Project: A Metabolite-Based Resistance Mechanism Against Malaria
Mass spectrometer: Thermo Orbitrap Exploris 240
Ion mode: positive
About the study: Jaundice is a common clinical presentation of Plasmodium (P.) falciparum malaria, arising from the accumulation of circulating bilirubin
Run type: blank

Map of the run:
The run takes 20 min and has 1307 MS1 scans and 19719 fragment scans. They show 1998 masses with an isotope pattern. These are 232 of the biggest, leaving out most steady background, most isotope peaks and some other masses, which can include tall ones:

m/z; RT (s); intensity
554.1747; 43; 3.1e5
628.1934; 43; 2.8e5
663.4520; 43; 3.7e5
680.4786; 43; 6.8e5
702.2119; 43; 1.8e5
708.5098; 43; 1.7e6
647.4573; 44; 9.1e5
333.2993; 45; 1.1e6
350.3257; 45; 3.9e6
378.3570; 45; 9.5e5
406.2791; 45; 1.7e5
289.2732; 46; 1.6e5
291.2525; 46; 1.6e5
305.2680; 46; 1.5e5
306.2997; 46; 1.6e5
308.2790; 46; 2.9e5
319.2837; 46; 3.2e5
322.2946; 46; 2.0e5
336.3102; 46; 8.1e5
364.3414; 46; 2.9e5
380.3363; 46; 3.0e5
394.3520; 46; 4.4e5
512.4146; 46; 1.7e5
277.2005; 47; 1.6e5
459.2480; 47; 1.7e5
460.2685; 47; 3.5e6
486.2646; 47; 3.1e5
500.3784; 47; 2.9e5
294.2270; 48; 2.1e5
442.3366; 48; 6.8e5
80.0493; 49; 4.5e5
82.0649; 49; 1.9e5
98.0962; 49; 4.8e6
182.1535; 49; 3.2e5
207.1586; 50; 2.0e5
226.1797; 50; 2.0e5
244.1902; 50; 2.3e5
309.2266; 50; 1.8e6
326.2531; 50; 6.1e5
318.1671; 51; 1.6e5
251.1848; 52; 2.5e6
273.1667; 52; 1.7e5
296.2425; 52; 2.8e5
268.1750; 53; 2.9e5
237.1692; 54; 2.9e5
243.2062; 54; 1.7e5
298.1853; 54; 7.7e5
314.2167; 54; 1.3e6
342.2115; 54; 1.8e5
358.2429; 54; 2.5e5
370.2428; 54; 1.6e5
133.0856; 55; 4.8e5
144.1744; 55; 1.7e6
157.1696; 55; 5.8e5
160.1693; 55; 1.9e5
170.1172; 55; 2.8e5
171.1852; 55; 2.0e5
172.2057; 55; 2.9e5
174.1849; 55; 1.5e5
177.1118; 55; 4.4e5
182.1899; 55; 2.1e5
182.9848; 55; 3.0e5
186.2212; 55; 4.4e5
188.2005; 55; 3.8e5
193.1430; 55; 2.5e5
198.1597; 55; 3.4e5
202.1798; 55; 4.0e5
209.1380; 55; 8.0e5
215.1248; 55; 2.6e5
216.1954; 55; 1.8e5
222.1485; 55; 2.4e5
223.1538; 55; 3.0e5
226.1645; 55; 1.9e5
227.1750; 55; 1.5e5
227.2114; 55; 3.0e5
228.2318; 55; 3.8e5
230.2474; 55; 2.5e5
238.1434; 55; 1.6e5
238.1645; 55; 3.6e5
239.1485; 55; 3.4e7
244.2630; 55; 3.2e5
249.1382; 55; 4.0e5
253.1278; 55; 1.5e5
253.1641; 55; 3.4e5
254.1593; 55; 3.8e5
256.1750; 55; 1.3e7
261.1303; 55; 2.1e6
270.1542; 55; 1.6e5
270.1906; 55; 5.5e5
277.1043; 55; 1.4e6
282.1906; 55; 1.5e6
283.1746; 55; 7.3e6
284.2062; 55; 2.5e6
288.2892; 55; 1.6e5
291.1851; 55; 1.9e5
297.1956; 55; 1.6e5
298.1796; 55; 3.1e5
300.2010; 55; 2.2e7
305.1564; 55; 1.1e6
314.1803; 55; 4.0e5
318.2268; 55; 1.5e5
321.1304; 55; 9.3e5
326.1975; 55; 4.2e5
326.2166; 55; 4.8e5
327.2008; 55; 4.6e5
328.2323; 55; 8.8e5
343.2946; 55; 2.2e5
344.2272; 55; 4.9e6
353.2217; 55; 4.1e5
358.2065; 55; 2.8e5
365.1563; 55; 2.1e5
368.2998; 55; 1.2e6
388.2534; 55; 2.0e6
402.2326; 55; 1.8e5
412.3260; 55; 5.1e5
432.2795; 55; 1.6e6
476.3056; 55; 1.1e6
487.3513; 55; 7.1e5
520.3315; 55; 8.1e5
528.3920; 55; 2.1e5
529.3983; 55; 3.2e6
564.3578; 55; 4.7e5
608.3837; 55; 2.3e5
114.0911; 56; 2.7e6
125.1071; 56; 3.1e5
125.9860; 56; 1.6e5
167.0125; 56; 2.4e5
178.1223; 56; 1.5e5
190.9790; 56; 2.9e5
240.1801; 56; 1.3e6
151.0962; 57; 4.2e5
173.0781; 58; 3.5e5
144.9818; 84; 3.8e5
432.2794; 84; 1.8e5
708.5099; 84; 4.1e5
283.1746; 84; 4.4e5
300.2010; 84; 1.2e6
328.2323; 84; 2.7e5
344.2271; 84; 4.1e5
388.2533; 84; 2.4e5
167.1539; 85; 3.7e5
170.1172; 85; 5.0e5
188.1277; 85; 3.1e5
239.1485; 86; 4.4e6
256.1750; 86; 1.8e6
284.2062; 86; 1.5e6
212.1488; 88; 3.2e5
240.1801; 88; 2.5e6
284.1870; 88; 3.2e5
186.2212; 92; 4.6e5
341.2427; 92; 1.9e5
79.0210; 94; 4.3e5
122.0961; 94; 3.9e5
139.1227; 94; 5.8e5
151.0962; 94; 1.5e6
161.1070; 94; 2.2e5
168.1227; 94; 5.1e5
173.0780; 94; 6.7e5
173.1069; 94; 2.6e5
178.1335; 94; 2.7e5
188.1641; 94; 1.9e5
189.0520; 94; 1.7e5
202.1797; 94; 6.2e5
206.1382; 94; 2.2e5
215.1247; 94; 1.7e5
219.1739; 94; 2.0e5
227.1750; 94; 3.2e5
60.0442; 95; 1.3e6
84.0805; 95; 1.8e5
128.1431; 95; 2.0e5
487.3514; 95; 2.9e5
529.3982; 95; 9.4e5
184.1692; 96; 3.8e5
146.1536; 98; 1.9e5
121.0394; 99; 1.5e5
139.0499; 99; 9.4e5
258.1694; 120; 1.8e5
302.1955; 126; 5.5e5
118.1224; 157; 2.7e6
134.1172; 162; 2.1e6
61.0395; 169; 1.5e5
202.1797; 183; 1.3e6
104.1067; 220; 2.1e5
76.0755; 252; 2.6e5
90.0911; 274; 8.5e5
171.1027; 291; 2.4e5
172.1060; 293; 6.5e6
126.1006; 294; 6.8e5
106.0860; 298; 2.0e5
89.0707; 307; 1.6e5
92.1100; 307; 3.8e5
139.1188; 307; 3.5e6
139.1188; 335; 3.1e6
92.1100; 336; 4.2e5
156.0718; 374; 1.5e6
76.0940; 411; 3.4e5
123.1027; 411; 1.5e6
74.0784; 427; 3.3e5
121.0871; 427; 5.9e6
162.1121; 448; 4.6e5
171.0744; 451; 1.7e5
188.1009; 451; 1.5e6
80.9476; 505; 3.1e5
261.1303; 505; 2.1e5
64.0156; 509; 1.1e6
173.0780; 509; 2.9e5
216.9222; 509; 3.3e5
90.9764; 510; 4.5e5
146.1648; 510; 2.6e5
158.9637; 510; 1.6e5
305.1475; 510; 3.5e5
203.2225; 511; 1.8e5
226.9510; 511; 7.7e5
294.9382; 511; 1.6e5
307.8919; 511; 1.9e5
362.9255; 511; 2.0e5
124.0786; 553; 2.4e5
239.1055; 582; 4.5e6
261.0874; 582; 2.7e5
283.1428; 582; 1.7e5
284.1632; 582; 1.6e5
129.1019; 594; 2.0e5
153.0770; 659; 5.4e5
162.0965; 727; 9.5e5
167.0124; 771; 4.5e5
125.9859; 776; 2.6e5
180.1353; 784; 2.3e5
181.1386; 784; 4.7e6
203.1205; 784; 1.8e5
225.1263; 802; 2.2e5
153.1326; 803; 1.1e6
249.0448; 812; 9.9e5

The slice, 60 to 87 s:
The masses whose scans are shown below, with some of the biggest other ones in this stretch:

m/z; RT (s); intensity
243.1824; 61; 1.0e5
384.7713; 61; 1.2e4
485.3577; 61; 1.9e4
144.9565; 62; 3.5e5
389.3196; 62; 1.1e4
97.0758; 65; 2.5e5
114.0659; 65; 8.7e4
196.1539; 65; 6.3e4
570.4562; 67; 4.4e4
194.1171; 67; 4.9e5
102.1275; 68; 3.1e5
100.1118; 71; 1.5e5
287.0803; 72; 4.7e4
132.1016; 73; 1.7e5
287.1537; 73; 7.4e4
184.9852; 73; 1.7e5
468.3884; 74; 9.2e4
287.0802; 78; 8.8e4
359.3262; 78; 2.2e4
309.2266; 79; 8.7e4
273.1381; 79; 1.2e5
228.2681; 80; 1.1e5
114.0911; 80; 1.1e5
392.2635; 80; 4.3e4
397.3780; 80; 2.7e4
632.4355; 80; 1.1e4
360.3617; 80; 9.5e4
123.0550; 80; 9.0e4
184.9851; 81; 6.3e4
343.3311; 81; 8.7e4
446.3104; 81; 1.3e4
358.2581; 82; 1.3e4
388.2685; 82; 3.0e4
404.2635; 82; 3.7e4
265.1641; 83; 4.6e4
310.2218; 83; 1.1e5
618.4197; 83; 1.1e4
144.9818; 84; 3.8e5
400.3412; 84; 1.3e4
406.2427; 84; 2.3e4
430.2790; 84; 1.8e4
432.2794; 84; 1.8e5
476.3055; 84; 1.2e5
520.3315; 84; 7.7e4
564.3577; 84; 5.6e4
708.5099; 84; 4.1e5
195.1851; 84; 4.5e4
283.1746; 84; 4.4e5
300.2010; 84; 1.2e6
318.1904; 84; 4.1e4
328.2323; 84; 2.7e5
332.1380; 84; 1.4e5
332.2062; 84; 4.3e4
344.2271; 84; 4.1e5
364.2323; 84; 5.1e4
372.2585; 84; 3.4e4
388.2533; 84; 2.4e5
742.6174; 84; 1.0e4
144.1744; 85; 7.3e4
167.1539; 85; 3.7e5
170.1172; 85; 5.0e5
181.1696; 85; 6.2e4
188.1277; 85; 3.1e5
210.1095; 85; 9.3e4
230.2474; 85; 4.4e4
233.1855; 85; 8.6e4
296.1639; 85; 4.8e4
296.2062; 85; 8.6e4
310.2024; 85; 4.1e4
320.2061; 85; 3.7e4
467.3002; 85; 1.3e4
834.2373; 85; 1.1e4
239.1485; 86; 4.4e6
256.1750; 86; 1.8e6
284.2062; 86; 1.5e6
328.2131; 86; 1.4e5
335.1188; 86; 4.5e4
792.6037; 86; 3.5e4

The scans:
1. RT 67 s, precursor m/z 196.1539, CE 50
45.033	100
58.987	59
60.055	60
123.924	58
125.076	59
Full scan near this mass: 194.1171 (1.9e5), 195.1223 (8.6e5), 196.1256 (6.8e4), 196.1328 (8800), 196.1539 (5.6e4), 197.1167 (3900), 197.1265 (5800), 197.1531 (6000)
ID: Tentative composition C8H22NO4+. A better scan would help confirm this. Some main peaks are unassigned, so the spectrum may be mixed. The spectrum may be mixed.

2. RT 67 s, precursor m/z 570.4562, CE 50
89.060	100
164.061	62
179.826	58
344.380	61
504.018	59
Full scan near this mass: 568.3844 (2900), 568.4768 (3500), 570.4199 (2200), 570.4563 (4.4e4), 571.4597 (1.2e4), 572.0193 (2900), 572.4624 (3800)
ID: Tentative composition C29H64NO9+. A better scan would help confirm this.

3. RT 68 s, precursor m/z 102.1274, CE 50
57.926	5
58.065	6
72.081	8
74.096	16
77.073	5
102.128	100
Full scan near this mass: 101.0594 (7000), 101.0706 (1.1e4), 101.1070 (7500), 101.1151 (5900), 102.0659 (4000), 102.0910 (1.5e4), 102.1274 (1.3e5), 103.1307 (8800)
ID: Likely formula C6H15N ([M+H]+, ion C6H16N+). Estimated probability 0.75. Likely class: Organonitrogen compounds.
Peaks: 102.128 precursor; 74.096 C4H12N+ (loss of C2H4); 72.081 C4H10N+ (loss of C2H6); 58.065 C3H8N+ (loss of C3H8)
Ranked candidates for C6H15N [M+H]+: Triethylamine, CCN(CC)CC: 30%; hexylamine, CCCCCCN: 14%; 2-hexanamine, CCCCC(C)N: 4%; other: 52%

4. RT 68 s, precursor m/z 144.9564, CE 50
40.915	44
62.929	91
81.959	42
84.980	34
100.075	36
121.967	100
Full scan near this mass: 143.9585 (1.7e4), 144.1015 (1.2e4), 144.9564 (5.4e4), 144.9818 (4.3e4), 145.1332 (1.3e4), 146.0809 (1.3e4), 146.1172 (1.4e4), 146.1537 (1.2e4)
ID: Likely inorganic or metal-containing ion. Estimated probability 0.65. The spectrum may be mixed.

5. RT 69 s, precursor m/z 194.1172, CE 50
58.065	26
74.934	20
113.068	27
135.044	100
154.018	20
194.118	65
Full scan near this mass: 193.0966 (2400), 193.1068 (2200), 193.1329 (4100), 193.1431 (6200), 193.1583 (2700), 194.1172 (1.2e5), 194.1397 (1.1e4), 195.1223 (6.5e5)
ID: Precursor loses C3H9N to 135.044.

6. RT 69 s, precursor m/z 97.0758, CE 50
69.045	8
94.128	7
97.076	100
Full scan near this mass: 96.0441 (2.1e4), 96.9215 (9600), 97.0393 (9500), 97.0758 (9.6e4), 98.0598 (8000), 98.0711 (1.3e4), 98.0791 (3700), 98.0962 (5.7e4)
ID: Likely formula C5H8N2 ([M+H]+, ion C5H9N2+). A better scan would help confirm this. Estimated probability 0.79.
Peaks: 97.076 precursor; 69.045 C3H5N2+ (loss of C2H4)
Ranked candidates for C5H8N2 [M+H]+: 1-ethylimidazole, CCn1ccnc1: 12%; 5-ethyl-1H-imidazole, CCc1cnc[nH]1: 5%; 2-ethyl-1H-imidazole, CCc1ncc[nH]1: 5%; other: 78%

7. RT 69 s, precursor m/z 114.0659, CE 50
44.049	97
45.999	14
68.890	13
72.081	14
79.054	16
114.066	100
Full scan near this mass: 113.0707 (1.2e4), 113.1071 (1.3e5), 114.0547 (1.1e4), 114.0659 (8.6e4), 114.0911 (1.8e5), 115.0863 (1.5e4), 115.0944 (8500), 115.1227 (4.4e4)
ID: Tentative composition C4H8N3O+. Estimated probability 0.89. The spectrum may be mixed.
Peaks: 114.066 precursor; 44.049 C2H6N+ (loss of C2H2N2O)
Ranked candidates for C4H7N3O [M+H]+: Creatinine, CN1CC(=O)NC1=N: 26%; other: 74%

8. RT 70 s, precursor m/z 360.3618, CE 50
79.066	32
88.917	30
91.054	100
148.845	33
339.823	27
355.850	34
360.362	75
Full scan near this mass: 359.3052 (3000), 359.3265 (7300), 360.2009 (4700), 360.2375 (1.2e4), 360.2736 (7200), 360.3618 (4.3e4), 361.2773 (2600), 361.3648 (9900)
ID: Tentative composition C25H46N+.

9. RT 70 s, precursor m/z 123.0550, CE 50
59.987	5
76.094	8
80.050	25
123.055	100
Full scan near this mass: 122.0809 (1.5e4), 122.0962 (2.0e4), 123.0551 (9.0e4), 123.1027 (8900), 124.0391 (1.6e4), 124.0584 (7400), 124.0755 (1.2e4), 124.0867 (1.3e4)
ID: Likely formula C6H6N2O ([M+H]+, ion C6H7N2O+). Estimated probability 0.79.
Peaks: 123.055 precursor; 80.050 C5H6N+ (loss of HNCO)
Ranked candidates for C6H6N2O [M+H]+: Nicotinamide, NC(=O)c1cccnc1: 32%; Isonicotinamide, NC(=O)c1ccncc1: 8%; 4H-pyrrolo[1,2-e][1,2,5]oxadiazine, C1=NOc2cccn2C1: 8%; other: 52%

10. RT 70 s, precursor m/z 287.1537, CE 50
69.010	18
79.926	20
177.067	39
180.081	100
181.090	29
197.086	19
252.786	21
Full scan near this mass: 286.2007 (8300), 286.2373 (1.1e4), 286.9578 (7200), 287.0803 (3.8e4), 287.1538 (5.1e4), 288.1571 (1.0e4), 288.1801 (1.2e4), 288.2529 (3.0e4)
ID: Tentative composition C20H19N2+. A better scan would help confirm this.

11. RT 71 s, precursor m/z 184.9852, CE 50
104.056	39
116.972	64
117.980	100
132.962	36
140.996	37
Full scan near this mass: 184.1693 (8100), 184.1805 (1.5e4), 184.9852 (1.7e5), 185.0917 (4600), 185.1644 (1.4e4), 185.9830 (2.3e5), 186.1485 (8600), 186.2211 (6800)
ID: Likely inorganic or metal-containing ion. Estimated probability 0.65.

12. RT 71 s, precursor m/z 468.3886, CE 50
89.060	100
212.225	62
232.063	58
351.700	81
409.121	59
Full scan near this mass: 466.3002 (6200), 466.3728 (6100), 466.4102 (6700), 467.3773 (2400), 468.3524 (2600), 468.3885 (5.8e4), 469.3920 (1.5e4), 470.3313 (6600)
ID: Tentative composition C24H54NO7+. A better scan would help confirm this. Some main peaks are unassigned, so the spectrum may be mixed.

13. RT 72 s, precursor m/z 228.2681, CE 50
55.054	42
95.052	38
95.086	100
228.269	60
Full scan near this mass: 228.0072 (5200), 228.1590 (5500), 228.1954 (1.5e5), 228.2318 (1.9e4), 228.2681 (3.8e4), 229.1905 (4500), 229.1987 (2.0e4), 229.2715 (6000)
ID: Tentative composition C15H34N+. The spectrum may be mixed.

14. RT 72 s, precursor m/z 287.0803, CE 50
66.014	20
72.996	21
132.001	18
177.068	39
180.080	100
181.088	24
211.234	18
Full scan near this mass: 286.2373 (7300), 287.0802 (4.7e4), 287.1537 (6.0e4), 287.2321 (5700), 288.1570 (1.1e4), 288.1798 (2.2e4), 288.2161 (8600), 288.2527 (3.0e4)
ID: Tentative composition C9H21O6P2+. A better scan would help confirm this. Some main peaks are unassigned, so the spectrum may be mixed. The spectrum may be mixed.

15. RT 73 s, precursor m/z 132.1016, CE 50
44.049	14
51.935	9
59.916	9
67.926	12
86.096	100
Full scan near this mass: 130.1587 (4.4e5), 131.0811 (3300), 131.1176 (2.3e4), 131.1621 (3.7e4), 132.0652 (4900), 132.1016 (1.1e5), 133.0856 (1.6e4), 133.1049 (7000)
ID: Likely formula C6H13NO2 ([M+H]+, ion C6H14NO2+). Estimated probability 0.87. Likely class: Carboxylic acids and derivatives.
Peaks: 86.096 C5H12N+ (loss of CH2O2); 44.049 C2H6N+ (loss of C4H8O2)
Ranked candidates for C6H13NO2 [M+H]+: Leucine, CC(C)CC(N)C(=O)O: 26%; other: 74%

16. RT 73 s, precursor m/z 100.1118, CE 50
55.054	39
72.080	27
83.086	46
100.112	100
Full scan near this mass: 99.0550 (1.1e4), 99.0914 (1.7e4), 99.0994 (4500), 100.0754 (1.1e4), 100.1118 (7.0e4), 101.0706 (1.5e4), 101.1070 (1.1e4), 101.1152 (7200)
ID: Likely formula C6H13N ([M+H]+, ion C6H14N+). Estimated probability 0.88. Likely class: Organonitrogen compounds.
Peaks: 100.112 precursor; 83.086 C6H11+ (loss of NH3); 72.080 C4H10N+ (loss of C2H4); 55.054 C4H7+ (loss of C2H7N)
Ranked candidates for C6H13N [M+H]+: Cyclohexylamine, NC1CCCCC1: 12%; 2,2,3,3-tetramethylaziridine, CC1(C)NC1(C)C: 4%; other: 84%

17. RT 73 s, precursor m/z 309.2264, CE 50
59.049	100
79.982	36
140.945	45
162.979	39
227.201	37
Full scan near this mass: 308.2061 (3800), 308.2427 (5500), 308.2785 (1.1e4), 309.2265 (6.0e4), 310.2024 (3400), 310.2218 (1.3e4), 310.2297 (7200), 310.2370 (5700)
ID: Ion formula C15H33O6+; adduct and structure open. A better scan would help confirm this. Estimated probability 0.94.
Peaks: 227.201 C14H27O2+; 59.049 C3H7O+
Ranked candidates for C15H32O6 [M+H]+: PPG (5), CC(O)COC(C)COC(C)COC(C)COC(C)CO: 37%; other: 63%

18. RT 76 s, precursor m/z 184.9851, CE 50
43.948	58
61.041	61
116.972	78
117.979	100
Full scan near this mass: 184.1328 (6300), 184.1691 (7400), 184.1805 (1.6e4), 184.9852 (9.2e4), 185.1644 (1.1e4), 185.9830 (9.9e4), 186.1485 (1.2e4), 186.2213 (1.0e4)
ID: Likely inorganic or metal-containing ion. Estimated probability 0.65.

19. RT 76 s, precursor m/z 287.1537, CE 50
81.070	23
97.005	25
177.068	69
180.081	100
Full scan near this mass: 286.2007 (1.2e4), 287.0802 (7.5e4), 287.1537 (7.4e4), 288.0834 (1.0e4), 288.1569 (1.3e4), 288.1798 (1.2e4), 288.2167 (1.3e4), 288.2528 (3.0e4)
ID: Tentative composition C20H19N2+. A better scan would help confirm this. Estimated probability 0.83. The spectrum may be mixed.
Peaks: 180.081 C13H10N+; 81.070 C6H9+

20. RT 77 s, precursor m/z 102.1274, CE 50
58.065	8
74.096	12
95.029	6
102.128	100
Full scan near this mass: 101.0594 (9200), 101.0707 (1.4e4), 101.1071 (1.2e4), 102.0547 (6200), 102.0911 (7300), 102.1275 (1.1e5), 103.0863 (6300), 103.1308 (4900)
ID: Likely formula C6H15N ([M+H]+, ion C6H16N+). Estimated probability 0.76. Likely class: Organonitrogen compounds.
Peaks: 102.128 precursor; 74.096 C4H12N+ (loss of C2H4); 58.065 C3H8N+ (loss of C3H8)
Ranked candidates for C6H15N [M+H]+: Triethylamine, CCN(CC)CC: 30%; hexylamine, CCCCCCN: 10%; other: 60%

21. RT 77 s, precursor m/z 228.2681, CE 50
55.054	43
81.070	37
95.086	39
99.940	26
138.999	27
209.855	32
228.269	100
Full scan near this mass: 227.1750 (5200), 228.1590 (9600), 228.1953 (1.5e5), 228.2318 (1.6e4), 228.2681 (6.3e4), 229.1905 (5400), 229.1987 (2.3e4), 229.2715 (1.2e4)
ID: Tentative composition C15H34N+. The spectrum may be mixed.

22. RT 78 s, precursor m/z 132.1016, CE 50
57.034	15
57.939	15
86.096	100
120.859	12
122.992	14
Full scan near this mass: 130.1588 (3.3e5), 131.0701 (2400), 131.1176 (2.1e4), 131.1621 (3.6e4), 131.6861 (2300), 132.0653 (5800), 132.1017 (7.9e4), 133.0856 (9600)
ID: Likely formula C6H13NO2 ([M+H]+, ion C6H14NO2+). Estimated probability 0.90. Likely class: Carboxylic acids and derivatives.
Peaks: 86.096 C5H12N+ (loss of CH2O2); 57.034 C3H5O+ (loss of C3H9NO)
Ranked candidates for C6H13NO2 [M+H]+: Isoleucine, CCC(C)C(N)C(=O)O: 26%; Leucine, CC(C)CC(N)C(=O)O: 4%; other: 70%

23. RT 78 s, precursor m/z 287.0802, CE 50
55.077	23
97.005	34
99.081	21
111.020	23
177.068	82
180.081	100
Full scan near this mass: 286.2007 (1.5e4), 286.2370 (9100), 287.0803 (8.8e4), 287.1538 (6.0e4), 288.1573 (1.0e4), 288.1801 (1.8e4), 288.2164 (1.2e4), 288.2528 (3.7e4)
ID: Tentative composition C9H21O6P2+. Estimated probability 0.70.
Peaks: 177.068 C7H14O3P+; 111.020 C2H8O3P+; 99.081 C6H11O+; 97.005 CH6O3P+
Ranked candidates for C9H20O6P2 [M+H]+: CCC1(COP(C)(=O)OC)COP(C)(=O)OC1: 37%; other: 63%

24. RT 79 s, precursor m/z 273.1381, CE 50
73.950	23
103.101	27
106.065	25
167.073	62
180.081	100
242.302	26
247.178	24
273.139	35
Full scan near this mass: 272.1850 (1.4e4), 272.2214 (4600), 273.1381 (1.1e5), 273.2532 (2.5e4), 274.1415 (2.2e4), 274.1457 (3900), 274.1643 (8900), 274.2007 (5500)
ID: Likely formula C19H16N2 ([M+H]+, ion C19H17N2+). Estimated probability 0.84.
Peaks: 273.139 precursor; 180.081 C13H10N+ (loss of C6H7N); 167.073 C12H9N+•; 106.065 C7H8N+

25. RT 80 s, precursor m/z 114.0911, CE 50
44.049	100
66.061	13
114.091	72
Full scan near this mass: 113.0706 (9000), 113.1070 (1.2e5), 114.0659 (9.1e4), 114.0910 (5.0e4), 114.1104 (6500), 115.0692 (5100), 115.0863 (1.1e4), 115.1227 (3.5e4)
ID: Likely formula C6H11NO ([M+H]+, ion C6H12NO+). A better scan would help confirm this. Estimated probability 0.73. The spectrum may be mixed.
Peaks: 114.091 precursor; 44.049 C2H6N+ (loss of C4H6O)

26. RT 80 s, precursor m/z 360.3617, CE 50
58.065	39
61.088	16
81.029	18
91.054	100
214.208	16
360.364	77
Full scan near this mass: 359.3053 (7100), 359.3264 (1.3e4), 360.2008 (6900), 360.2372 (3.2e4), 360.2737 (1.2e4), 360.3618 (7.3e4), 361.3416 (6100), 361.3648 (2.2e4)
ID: Tentatively Cetalkonium, CCCCCCCCCCCCCCCC[N+](C)(C)Cc1ccccc1 or a related isomer (C25H46N, [M]+). Estimated probability 0.67. Likely class: Benzene and substituted derivatives.
Peaks: 360.364 precursor; 91.054 C7H7+; 58.065 C3H8N+
Ranked candidates for C25H46N [M]+: Cetalkonium, CCCCCCCCCCCCCCCC[N+](C)(C)Cc1ccccc1: 32%; other: 68%

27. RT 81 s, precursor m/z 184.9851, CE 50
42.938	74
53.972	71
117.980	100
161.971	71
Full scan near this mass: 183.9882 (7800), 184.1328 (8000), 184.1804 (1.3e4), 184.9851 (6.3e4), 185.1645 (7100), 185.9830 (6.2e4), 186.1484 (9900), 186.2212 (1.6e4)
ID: Likely inorganic or metal-containing ion. Estimated probability 0.65.

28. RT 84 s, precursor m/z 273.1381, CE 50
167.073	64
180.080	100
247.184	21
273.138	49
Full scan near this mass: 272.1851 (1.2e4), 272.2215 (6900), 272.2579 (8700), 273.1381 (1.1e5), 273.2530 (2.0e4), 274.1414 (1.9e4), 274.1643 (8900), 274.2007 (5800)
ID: Tentative composition C19H17N2+. Estimated probability 0.87.
Peaks: 273.138 precursor; 180.080 C13H10N+ (loss of C6H7N); 167.073 C12H9N+•
Ranked candidates for C19H16N2 [M+H]+: N,N'-diphenylbenzenecarboximidamide, c1ccc(N=C(Nc2ccccc2)c2ccccc2)cc1: 18%; N-(benzhydrylideneamino)aniline, c1ccc(NN=C(c2ccccc2)c2ccccc2)cc1: 7%; other: 75%

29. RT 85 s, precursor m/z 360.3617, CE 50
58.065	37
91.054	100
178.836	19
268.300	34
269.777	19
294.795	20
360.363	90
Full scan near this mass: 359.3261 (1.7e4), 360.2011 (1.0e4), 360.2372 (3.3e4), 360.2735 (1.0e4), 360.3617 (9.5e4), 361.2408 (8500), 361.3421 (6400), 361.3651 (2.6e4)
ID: Tentatively Cetalkonium, CCCCCCCCCCCCCCCC[N+](C)(C)Cc1ccccc1 or a related isomer (C25H46N, [M]+). Estimated probability 0.55. Likely class: Benzene and substituted derivatives.
Peaks: 360.363 precursor; 268.300 C18H38N+ (loss of C7H8); 91.054 C7H7+; 58.065 C3H8N+

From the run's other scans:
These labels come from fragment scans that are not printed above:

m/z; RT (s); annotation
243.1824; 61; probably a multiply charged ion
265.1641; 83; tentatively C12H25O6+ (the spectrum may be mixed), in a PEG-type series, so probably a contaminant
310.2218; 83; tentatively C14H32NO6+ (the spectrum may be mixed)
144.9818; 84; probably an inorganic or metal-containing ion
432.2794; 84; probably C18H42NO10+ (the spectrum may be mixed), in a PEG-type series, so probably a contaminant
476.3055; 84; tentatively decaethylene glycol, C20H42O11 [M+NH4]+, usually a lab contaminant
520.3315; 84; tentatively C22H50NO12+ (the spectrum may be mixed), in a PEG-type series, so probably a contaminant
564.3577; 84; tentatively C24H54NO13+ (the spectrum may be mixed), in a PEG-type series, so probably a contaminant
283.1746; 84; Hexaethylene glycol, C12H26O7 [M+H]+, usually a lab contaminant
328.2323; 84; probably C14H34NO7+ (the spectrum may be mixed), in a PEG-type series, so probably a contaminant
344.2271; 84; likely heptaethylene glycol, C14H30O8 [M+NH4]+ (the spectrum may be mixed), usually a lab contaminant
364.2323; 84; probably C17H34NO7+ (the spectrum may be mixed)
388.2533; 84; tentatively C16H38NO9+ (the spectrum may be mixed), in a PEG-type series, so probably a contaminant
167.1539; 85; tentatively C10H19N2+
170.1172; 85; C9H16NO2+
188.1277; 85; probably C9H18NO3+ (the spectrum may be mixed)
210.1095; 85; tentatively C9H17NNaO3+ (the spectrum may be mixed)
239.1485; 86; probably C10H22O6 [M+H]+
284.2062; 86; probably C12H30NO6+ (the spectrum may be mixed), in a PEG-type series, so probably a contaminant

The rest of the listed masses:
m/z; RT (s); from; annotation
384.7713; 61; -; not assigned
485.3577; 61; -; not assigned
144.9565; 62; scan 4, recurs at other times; probably an inorganic or metal-containing ion (perhaps background, or a peak's tail)
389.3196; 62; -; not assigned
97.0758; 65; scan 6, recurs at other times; probably C5H8N2 [M+H]+ (perhaps background, or a peak's tail)
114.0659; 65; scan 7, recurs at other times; tentatively C4H8N3O+ (the spectrum may be mixed) (perhaps background, or a peak's tail)
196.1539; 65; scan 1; tentatively C8H22NO4+ (the spectrum may be mixed), in a PEG-type series, so probably a contaminant
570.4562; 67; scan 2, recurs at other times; tentatively C29H64NO9+ (perhaps background, or a peak's tail)
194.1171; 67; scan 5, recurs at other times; not assigned (perhaps background, or a peak's tail)
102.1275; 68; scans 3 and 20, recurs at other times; probably C6H15N [M+H]+ (perhaps background, or a peak's tail)
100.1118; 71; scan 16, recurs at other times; probably C6H13N [M+H]+ (perhaps background, or a peak's tail)
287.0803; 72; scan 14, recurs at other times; tentatively C9H21O6P2+ (the spectrum may be mixed) (perhaps background, or a peak's tail)
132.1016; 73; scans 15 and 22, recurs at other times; probably C6H13NO2 [M+H]+ (perhaps background, or a peak's tail)
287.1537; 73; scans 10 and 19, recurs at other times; tentatively C20H19N2+ (perhaps background, or a peak's tail)
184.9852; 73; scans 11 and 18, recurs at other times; probably an inorganic or metal-containing ion (perhaps background, or a peak's tail)
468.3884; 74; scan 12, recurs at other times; tentatively C24H54NO7+ (the spectrum may be mixed) (perhaps background, or a peak's tail)
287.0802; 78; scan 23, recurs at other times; tentatively C9H21O6P2+ (perhaps background, or a peak's tail)
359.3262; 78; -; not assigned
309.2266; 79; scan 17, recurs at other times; probably C15H33O6+ (perhaps background, or a peak's tail)
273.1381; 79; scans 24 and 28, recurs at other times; probably C19H16N2 [M+H]+ (perhaps background, or a peak's tail)
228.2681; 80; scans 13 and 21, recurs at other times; tentatively C15H34N+ (the spectrum may be mixed) (perhaps background, or a peak's tail)
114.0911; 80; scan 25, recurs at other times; probably C6H11NO [M+H]+ (the spectrum may be mixed) (perhaps background, or a peak's tail)
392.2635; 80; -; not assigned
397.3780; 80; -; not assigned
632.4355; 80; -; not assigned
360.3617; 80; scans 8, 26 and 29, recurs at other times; tentatively Cetalkonium or an isomer, C25H46N [M]+, usually a lab contaminant (perhaps background, or a peak's tail)
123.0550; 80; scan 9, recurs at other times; probably C6H6N2O [M+H]+ (perhaps background, or a peak's tail)
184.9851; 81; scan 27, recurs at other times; probably an inorganic or metal-containing ion (perhaps background, or a peak's tail)
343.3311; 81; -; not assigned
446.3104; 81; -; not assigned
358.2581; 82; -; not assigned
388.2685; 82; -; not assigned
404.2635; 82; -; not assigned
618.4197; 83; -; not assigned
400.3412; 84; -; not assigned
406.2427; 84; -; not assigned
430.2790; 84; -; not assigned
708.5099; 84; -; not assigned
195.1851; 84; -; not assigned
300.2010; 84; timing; probably [M+NH4]+ of the molecule that gives 283.1746 (Hexaethylene glycol), usually a lab contaminant
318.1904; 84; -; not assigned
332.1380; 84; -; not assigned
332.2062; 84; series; probably an ethoxylated polymer, one of a series 44.026 Da apart in neutral mass
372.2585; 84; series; probably an ethoxylated polymer, one of a series 44.026 Da apart in neutral mass
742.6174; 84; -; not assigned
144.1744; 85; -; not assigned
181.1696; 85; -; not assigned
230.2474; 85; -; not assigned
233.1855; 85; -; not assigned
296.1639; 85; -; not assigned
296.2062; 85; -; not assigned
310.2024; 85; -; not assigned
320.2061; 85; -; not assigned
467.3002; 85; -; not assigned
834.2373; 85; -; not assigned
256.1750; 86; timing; probably [M+NH4]+ of the molecule that gives 239.1485 (C10H22O6)
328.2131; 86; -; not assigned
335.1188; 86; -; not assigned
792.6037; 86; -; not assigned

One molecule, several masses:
- At 84 s, 2 masses probably come from one molecule, Hexaethylene glycol (C12H26O7), usually a lab contaminant: 283.1746 [M+H]+ and 300.2010 [M+NH4]+.
- At 86 s, 2 masses probably come from one molecule, C10H22O6: 239.1485 [M+H]+ and 256.1750 [M+NH4]+.